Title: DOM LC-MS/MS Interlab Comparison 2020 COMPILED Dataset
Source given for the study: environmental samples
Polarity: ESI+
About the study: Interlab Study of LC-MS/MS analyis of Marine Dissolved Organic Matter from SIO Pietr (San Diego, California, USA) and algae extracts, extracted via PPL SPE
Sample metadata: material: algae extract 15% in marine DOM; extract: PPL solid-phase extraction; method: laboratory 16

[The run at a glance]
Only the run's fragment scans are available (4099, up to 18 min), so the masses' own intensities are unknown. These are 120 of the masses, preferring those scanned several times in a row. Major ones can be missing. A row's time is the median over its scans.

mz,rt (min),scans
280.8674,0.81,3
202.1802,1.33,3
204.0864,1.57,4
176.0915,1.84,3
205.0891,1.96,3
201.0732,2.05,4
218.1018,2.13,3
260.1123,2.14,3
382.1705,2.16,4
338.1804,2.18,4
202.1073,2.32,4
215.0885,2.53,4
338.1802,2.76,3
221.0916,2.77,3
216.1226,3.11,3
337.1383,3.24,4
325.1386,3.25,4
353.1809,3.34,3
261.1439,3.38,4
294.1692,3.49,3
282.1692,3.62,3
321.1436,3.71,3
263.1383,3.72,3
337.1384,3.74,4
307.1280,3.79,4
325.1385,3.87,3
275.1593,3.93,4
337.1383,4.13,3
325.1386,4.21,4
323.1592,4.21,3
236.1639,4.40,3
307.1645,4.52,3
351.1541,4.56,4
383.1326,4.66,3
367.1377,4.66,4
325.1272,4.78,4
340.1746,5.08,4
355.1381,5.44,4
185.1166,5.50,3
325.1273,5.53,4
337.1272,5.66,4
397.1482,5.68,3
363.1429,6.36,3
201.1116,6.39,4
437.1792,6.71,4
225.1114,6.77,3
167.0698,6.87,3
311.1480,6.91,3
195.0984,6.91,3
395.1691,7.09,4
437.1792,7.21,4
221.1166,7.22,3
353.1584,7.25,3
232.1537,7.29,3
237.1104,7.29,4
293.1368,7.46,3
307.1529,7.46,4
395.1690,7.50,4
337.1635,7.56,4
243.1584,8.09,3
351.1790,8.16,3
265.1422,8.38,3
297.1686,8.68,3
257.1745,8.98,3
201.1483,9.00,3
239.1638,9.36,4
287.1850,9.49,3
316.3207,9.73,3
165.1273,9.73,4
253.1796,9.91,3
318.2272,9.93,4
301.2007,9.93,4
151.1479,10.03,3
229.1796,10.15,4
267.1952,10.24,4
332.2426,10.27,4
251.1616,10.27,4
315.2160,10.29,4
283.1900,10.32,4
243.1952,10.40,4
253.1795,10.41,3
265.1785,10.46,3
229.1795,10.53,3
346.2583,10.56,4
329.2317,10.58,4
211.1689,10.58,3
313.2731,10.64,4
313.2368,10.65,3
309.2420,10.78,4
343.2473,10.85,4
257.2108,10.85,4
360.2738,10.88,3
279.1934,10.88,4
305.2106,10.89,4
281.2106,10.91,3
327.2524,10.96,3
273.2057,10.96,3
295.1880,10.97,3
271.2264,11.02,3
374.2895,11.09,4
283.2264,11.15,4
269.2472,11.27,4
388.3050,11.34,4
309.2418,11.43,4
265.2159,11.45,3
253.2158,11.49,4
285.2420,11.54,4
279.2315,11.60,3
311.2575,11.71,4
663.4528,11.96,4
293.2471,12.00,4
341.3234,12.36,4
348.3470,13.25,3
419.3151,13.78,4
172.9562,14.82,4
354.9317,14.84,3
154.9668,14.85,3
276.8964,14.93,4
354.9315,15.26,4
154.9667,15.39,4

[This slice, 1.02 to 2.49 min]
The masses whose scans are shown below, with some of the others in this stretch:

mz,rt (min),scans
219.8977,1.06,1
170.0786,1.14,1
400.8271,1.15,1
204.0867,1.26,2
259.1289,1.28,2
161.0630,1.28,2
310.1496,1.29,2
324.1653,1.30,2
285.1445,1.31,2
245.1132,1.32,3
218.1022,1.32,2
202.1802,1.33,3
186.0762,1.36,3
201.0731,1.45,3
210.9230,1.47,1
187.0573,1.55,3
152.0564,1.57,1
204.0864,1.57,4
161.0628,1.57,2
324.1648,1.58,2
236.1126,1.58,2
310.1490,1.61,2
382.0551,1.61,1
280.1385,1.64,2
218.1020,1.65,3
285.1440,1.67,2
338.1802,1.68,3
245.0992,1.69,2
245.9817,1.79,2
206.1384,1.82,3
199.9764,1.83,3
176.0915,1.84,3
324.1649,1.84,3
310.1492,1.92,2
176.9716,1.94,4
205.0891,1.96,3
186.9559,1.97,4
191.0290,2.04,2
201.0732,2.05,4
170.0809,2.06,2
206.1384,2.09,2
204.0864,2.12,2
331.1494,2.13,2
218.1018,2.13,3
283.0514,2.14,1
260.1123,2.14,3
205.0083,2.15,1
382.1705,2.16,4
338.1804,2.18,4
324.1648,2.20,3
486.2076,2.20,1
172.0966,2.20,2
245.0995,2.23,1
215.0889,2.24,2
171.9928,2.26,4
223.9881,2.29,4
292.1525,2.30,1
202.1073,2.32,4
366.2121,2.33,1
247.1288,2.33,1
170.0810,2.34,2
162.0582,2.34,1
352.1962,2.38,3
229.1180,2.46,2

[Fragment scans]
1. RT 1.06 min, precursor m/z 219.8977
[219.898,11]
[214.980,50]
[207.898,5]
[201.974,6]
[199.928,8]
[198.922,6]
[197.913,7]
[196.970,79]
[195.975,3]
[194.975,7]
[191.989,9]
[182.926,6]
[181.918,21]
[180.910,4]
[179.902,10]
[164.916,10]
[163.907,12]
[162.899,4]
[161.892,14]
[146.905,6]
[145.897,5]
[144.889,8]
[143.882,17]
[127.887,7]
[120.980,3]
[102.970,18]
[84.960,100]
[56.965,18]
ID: Reads as inorganic or metal-containing ion.

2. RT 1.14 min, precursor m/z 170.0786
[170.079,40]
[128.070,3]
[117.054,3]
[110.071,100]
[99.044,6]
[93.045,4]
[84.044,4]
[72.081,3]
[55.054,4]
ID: Fragments with one fitting formula: 110.071 C5H8N3+. Commonly read as 110.071 (histidine immonium), though other structures fit. No formula scored well. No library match.

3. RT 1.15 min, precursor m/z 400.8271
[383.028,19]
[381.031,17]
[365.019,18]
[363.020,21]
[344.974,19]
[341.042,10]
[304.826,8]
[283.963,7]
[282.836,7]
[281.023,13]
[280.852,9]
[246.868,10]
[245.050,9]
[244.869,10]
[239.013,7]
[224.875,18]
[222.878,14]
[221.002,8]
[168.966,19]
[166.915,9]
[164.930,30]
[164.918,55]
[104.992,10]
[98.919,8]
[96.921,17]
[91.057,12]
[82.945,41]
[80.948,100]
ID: Reads as inorganic or metal-containing ion.

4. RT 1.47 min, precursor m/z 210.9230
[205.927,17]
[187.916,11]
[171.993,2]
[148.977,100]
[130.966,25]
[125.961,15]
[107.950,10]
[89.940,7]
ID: Reads as inorganic or metal-containing ion.

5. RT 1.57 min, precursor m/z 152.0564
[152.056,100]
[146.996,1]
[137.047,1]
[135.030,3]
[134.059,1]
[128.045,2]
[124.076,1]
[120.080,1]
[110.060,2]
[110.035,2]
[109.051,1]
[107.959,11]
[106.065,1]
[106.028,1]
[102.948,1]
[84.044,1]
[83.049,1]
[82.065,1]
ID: Ion formula C5H6N5O+; adduct and structure open.

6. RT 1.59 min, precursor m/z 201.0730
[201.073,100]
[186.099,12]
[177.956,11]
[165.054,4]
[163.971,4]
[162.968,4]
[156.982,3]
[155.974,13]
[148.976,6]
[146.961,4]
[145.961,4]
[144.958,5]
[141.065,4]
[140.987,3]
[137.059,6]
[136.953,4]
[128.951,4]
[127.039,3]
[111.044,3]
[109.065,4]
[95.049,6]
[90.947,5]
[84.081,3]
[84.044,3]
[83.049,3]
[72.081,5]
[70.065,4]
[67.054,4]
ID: Fragments with one fitting formula: 141.065 C6H9N2O2+, 127.039 C6H7O3+, 84.044 C4H6NO+, 70.065 C4H8N+. Commonly read as 84.044 (glutamate or glutamine fragment), 70.065 (proline immonium), though other structures fit. No formula scored well. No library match.

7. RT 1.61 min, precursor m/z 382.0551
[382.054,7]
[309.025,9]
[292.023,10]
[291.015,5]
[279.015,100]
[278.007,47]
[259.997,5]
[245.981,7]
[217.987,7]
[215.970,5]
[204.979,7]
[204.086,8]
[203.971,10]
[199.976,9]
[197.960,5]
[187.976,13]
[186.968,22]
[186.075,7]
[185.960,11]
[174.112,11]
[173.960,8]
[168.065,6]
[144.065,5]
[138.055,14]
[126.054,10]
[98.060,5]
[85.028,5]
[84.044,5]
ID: Likely iron adduct ion: FeC12H22O10+.

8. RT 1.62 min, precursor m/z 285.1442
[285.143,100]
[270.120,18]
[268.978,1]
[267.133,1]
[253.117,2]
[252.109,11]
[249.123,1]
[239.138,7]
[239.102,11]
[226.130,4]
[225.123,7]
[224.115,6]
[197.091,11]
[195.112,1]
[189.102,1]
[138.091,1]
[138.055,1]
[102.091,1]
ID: Likely Palythene, CC=CNC1=C(OC)C(=NCC(=O)O)CC(O)(CO)C1 (C13H20N2O5, [M+H]+).
Peak formulas, by exact mass:
  138.055 C7H8NO2+
  195.112 C10H15N2O2+ (C3H6O3 lost)
  197.091 C9H13N2O3+ (C4H8O2 lost)
  224.115 C11H16N2O3+•
  225.123 C11H17N2O3+ (piece *N=C1CC(O)(CO)CC(NC=CC)=C1OC)
  226.130 C11H18N2O3+•
  239.102 C11H15N2O4+ (C2H6O lost)
  239.138 C12H19N2O3+ (CH2O2 lost)
  249.123 C13H17N2O3+ (2 H2O lost)
  252.109 C12H16N2O4+•
  253.117 C12H17N2O4+ (CH4O lost)
  267.133 C13H19N2O4+ (H2O lost)
  270.120 C12H18N2O5+•
  285.143 C13H21N2O5+ precursor
Ranked candidates for C13H20N2O5 [M+H]+:
  0.76 Palythene, CC=CNC1=C(OC)C(=NCC(=O)O)CC(O)(CO)C1
  0.24 not listed

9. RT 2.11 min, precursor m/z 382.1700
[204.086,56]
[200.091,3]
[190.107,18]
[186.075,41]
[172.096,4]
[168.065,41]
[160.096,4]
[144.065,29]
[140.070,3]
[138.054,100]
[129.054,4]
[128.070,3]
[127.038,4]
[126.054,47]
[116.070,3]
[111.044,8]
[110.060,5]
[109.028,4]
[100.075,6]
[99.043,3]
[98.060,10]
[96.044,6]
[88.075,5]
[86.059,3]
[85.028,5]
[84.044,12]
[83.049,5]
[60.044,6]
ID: [M+H]+ of C15H27NO10; a weak lead is alpha-Fucp-(1->3)-GlcpNAcOMe, COC1OC(CO)C(O)C(OC2OC(C)C(O)C(O)C2O)C1NC(C)=O or something close to it.
Peak formulas, by exact mass:
  60.044 C2H6NO+
  83.049 C5H7O+
  84.044 C4H6NO+
  85.028 C4H5O2+
  88.075 C4H10NO+
  96.044 C5H6NO+
  98.060 C5H8NO+
  100.075 C5H10NO+
  109.028 C6H5O2+
  110.060 C6H8NO+
  111.044 C6H7O2+
  126.054 C6H8NO2+
  138.054 C7H8NO2+
  144.065 C6H10NO3+
  160.096 C7H14NO3+
  168.065 C8H10NO3+
  186.075 C8H12NO4+
  190.107 C8H16NO4+
  204.086 C8H14NO5+

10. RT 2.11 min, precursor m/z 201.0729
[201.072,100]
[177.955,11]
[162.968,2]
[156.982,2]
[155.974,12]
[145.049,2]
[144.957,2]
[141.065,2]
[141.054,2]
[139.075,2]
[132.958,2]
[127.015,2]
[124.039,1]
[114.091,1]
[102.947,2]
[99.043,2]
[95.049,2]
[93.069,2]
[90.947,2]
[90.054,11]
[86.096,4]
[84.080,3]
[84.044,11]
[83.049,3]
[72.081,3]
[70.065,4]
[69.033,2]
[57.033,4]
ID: Fragments with one fitting formula: 145.049 C6H9O4+, 141.065 C6H9N2O2+, 124.039 C6H6NO2+, 90.054 C3H8NO2+, 84.044 C4H6NO+, 70.065 C4H8N+, 57.033 C3H5O+. Commonly read as 84.044 (glutamate or glutamine fragment), 70.065 (proline immonium), though other structures fit. No formula scored well. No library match.

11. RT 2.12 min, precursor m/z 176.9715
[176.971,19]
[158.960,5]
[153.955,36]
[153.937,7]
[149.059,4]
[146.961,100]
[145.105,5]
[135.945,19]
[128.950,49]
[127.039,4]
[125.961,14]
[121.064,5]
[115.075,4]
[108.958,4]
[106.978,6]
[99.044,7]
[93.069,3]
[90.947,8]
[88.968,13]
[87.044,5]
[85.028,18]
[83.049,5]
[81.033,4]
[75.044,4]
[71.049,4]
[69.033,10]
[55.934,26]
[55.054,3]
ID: Reads as inorganic or metal-containing ion.

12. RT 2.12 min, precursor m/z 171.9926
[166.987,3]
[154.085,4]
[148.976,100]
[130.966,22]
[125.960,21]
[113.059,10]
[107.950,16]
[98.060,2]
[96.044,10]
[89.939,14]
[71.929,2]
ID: Reads as inorganic or metal-containing ion.

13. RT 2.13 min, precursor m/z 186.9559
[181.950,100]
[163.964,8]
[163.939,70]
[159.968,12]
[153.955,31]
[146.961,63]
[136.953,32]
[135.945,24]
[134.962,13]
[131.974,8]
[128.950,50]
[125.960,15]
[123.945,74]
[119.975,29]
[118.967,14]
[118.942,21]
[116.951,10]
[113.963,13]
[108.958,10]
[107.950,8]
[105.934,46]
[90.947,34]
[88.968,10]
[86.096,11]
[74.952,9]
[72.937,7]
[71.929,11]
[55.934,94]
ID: Reads as inorganic or metal-containing ion.

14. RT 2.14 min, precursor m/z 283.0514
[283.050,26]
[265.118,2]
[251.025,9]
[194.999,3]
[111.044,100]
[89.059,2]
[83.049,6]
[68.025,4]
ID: Candidate ion formulas, none certain: C17H12ClO2+ 0.74; C16H12O3P+ 0.13. If C17H12ClO2+: assigned ions: 251.025 C16H8ClO+, 111.044 C6H7O2+, 83.049 C5H7O+. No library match.

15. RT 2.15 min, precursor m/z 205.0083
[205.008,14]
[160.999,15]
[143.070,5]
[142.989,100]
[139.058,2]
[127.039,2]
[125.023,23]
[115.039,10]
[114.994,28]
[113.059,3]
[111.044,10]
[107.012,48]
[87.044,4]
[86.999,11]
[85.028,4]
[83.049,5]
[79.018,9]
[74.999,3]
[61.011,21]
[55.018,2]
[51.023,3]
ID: Likely calcium adduct ion: CaC5H11NO3S+.

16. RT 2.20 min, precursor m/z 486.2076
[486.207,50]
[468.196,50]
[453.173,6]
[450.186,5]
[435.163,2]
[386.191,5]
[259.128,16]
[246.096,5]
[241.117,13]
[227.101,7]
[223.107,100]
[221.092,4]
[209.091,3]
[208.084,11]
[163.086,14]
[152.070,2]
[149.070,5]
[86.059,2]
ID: Ion formula probably C21H32N3O10+.
Peak formulas, by exact mass:
  149.070 C8H9N2O+
  163.086 C9H11N2O+
  208.084 C10H12N2O3+•
  223.107 C11H15N2O3+
  227.101 C10H15N2O4+
  241.117 C11H17N2O4+
  246.096 C10H16NO6+
  259.128 C11H19N2O5+
  386.191 C17H28N3O7+
  450.186 C21H28N3O8+ (2 H2O lost)
  468.196 C21H30N3O9+ (H2O lost)
  486.207 C21H32N3O10+ precursor

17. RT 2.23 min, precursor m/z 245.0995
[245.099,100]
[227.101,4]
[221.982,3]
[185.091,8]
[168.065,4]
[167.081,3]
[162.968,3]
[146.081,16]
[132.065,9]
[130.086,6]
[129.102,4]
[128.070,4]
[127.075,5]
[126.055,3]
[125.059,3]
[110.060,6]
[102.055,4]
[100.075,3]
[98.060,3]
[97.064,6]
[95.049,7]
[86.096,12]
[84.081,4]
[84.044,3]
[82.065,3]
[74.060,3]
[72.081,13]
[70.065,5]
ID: Fragments with one fitting formula: 168.065 C8H10NO3+, 167.081 C8H11N2O2+, 129.102 C6H13N2O+, 128.070 C6H10NO2+, 126.055 C6H8NO2+, 110.060 C6H8NO+, 102.055 C4H8NO2+, 100.075 C5H10NO+, 98.060 C5H8NO+, 95.049 C6H7O+, 86.096 C5H12N+, 84.081 C5H10N+, 84.044 C4H6NO+, 82.065 C5H8N+, 74.060 C3H8NO+, 72.081 C4H10N+, 70.065 C4H8N+. Commonly read as 86.096 (leucine or isoleucine immonium), 84.081 (lysine or pipecolate immonium), 84.044 (glutamate or glutamine fragment), though other structures fit. No formula scored well. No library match.

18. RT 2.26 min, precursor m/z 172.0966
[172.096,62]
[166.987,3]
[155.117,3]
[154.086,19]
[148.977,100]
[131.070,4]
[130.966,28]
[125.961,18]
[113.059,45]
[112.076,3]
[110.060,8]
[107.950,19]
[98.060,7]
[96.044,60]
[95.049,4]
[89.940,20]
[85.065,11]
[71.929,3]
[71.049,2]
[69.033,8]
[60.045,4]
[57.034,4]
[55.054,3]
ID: Ion formula probably C8H14NO3+.

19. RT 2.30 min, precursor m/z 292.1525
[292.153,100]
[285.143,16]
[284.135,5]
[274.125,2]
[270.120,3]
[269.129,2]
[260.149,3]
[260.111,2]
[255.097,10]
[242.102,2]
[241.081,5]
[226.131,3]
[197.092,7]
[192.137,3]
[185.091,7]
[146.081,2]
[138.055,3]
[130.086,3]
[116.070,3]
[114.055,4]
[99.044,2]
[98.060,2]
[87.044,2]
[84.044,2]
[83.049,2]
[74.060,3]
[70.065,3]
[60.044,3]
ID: Fragments with one fitting formula: 146.081 C6H12NO3+, 138.055 C7H8NO2+, 130.086 C6H12NO2+, 116.070 C5H10NO2+, 114.055 C5H8NO2+, 99.044 C5H7O2+, 98.060 C5H8NO+, 87.044 C4H7O2+, 84.044 C4H6NO+, 83.049 C5H7O+, 74.060 C3H8NO+, 70.065 C4H8N+, 60.044 C2H6NO+. Commonly read as 70.065 (proline immonium), though other structures fit. No formula scored well. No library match.

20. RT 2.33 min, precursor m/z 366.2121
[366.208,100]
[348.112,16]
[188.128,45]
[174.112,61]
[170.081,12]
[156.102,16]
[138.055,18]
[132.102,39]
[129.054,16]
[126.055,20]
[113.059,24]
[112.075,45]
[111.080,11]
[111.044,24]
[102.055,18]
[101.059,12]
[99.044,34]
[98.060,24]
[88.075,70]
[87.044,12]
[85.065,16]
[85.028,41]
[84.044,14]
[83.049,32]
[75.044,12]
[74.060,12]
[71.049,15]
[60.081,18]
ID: Candidate ion formulas, none certain: C16H32NO8+ 0.82. If C16H32NO8+: assigned product ions: 188.128 C9H18NO3+, 174.112 C8H16NO3+, 170.081 C8H12NO3+, 156.102 C8H14NO2+, 129.054 C6H9O3+, 113.059 C6H9O2+, 111.080 C7H11O+, 111.044 C6H7O2+, 101.059 C5H9O2+, 99.044 C5H7O2+, 87.044 C4H7O2+, 85.065 C5H9O+, 85.028 C4H5O2+, 83.049 C5H7O+, 75.044 C3H7O2+, 71.049 C4H7O+. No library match.

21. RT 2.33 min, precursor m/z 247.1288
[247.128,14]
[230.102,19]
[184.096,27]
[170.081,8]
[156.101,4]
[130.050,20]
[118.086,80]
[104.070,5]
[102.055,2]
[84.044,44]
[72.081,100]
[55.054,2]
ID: Likely gamma-glutamylvaline, CC(C)C(NC(=O)CCC(N)C(=O)O)C(=O)O (C10H18N2O5, [M+H]+).
Peak formulas, by exact mass:
  72.081 C4H10N+ valine immonium
  84.044 C4H6NO+
  104.070 C4H10NO2+ (piece *CCC(N)C(=O)O)
  118.086 C5H12NO2+ (piece *NC(C(=O)O)C(C)C)
  130.050 C5H8NO3+ (piece *C(=O)CCC(N)C(=O)O)
  156.101 C8H14NO2+ (C2H5NO3 lost)
  170.081 C8H12NO3+ (C2H7NO2 lost)
  184.096 C9H14NO3+ (CH5NO2 lost)
  230.102 C10H16NO5+ (NH3 lost)
  247.128 C10H19N2O5+ precursor
Ranked candidates for C10H18N2O5 [M+H]+:
  0.71 gamma-glutamylvaline, CC(C)C(NC(=O)CCC(N)C(=O)O)C(=O)O
  0.04 2-amino-5-[[(1S)-1-carboxybutyl]amino]-5-oxopentanoic acid, CCCC(NC(=O)CCC(N)C(=O)O)C(=O)O
  0.25 not listed

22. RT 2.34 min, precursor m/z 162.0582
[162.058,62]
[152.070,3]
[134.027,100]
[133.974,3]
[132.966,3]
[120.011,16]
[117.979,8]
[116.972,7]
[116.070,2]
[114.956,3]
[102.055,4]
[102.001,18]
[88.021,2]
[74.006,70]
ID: Ion formula probably C6H12NO2S+. This spectrum alone may not be enough to confirm it.
Peak formulas, by exact mass:
  74.006 C2H4NS+ (C4H8O2 lost)
  102.001 C3H4NOS+ (C3H8O lost)
  102.055 C4H8NO2+ (C2H4S lost)
  120.011 C3H6NO2S+ (C3H6 lost)
  134.027 C4H8NO2S+ (C2H4 lost)
  162.058 C6H12NO2S+ precursor
Ranked candidates for C6H11NO2S [M+H]+:
  0.24 S-allyl-L-cysteine, C=CCSCC(N)C(=O)O
  0.76 not listed

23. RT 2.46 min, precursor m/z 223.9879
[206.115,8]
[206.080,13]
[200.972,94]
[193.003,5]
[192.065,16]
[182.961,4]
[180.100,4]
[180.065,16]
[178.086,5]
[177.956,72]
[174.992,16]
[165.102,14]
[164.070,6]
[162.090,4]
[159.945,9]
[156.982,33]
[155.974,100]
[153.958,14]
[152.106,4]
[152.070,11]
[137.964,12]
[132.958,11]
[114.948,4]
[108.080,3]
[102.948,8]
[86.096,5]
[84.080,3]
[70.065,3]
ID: Reads as inorganic or metal-containing ion.

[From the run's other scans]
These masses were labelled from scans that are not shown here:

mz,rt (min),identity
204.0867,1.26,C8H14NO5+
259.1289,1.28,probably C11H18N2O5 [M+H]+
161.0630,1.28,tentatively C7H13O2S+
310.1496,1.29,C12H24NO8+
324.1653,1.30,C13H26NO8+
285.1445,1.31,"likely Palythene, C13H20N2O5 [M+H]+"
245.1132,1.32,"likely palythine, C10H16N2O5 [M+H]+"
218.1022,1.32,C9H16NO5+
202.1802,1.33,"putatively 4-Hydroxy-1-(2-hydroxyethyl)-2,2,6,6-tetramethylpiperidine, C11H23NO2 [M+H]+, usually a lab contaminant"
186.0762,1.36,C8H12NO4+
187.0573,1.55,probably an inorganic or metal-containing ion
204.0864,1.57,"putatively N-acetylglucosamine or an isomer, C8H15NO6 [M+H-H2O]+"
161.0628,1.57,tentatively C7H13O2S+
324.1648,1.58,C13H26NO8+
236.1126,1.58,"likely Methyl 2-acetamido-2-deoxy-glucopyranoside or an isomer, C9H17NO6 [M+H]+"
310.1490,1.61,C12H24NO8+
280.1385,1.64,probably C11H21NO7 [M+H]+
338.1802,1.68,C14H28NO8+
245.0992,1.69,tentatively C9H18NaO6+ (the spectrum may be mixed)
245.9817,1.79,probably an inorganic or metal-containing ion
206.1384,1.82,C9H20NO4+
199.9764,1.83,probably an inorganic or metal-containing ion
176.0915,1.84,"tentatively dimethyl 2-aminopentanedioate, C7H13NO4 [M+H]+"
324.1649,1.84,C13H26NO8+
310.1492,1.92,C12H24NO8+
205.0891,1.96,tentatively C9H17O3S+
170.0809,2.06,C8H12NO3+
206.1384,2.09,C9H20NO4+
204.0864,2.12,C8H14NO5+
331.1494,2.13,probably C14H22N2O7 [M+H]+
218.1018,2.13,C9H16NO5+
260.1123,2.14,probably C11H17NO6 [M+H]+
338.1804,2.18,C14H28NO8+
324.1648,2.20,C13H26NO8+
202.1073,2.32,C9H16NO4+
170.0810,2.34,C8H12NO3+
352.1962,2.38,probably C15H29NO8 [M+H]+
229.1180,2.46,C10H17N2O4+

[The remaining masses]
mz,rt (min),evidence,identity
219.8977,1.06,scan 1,probably an inorganic or metal-containing ion
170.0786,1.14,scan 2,unlabelled
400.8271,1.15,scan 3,probably an inorganic or metal-containing ion
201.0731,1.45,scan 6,unlabelled
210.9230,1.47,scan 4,probably an inorganic or metal-containing ion
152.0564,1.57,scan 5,probably C5H6N5O+
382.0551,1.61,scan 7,probably an iron adduct ion
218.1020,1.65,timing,probably [M+H-H2O]+ of the molecule that gives 236.1126 (likely Methyl 2-acetamido-2-deoxy-glucopyranoside or an isomer)
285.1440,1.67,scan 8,"likely Palythene, C13H20N2O5 [M+H]+"
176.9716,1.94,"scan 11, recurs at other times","probably an inorganic or metal-containing ion (perhaps background, or a peak's tail)"
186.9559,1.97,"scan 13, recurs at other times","probably an inorganic or metal-containing ion (perhaps background, or a peak's tail)"
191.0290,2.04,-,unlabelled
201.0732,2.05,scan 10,unlabelled
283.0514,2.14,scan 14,unlabelled
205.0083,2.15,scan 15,probably a calcium adduct ion
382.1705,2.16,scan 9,"tentatively alpha-Fucp-(1->3)-GlcpNAcOMe or an isomer, C15H27NO10 [M+H]+"
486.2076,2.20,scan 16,tentatively C21H32N3O10+
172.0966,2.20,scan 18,tentatively C8H14NO3+
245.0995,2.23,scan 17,unlabelled
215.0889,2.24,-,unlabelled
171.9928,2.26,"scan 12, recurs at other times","probably an inorganic or metal-containing ion (perhaps background, or a peak's tail)"
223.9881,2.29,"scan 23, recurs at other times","probably an inorganic or metal-containing ion (perhaps background, or a peak's tail)"
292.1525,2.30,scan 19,unlabelled
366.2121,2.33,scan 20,unlabelled
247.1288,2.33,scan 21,"likely gamma-glutamylvaline, C10H18N2O5 [M+H]+"
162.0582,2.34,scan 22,tentatively C6H12NO2S+

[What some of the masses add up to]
- At 1.58 min, 2 masses probably come from one molecule, likely Methyl 2-acetamido-2-deoxy-glucopyranoside or an isomer (C9H17NO6): 236.1126 [M+H]+ and 218.1020 [M+H-H2O]+.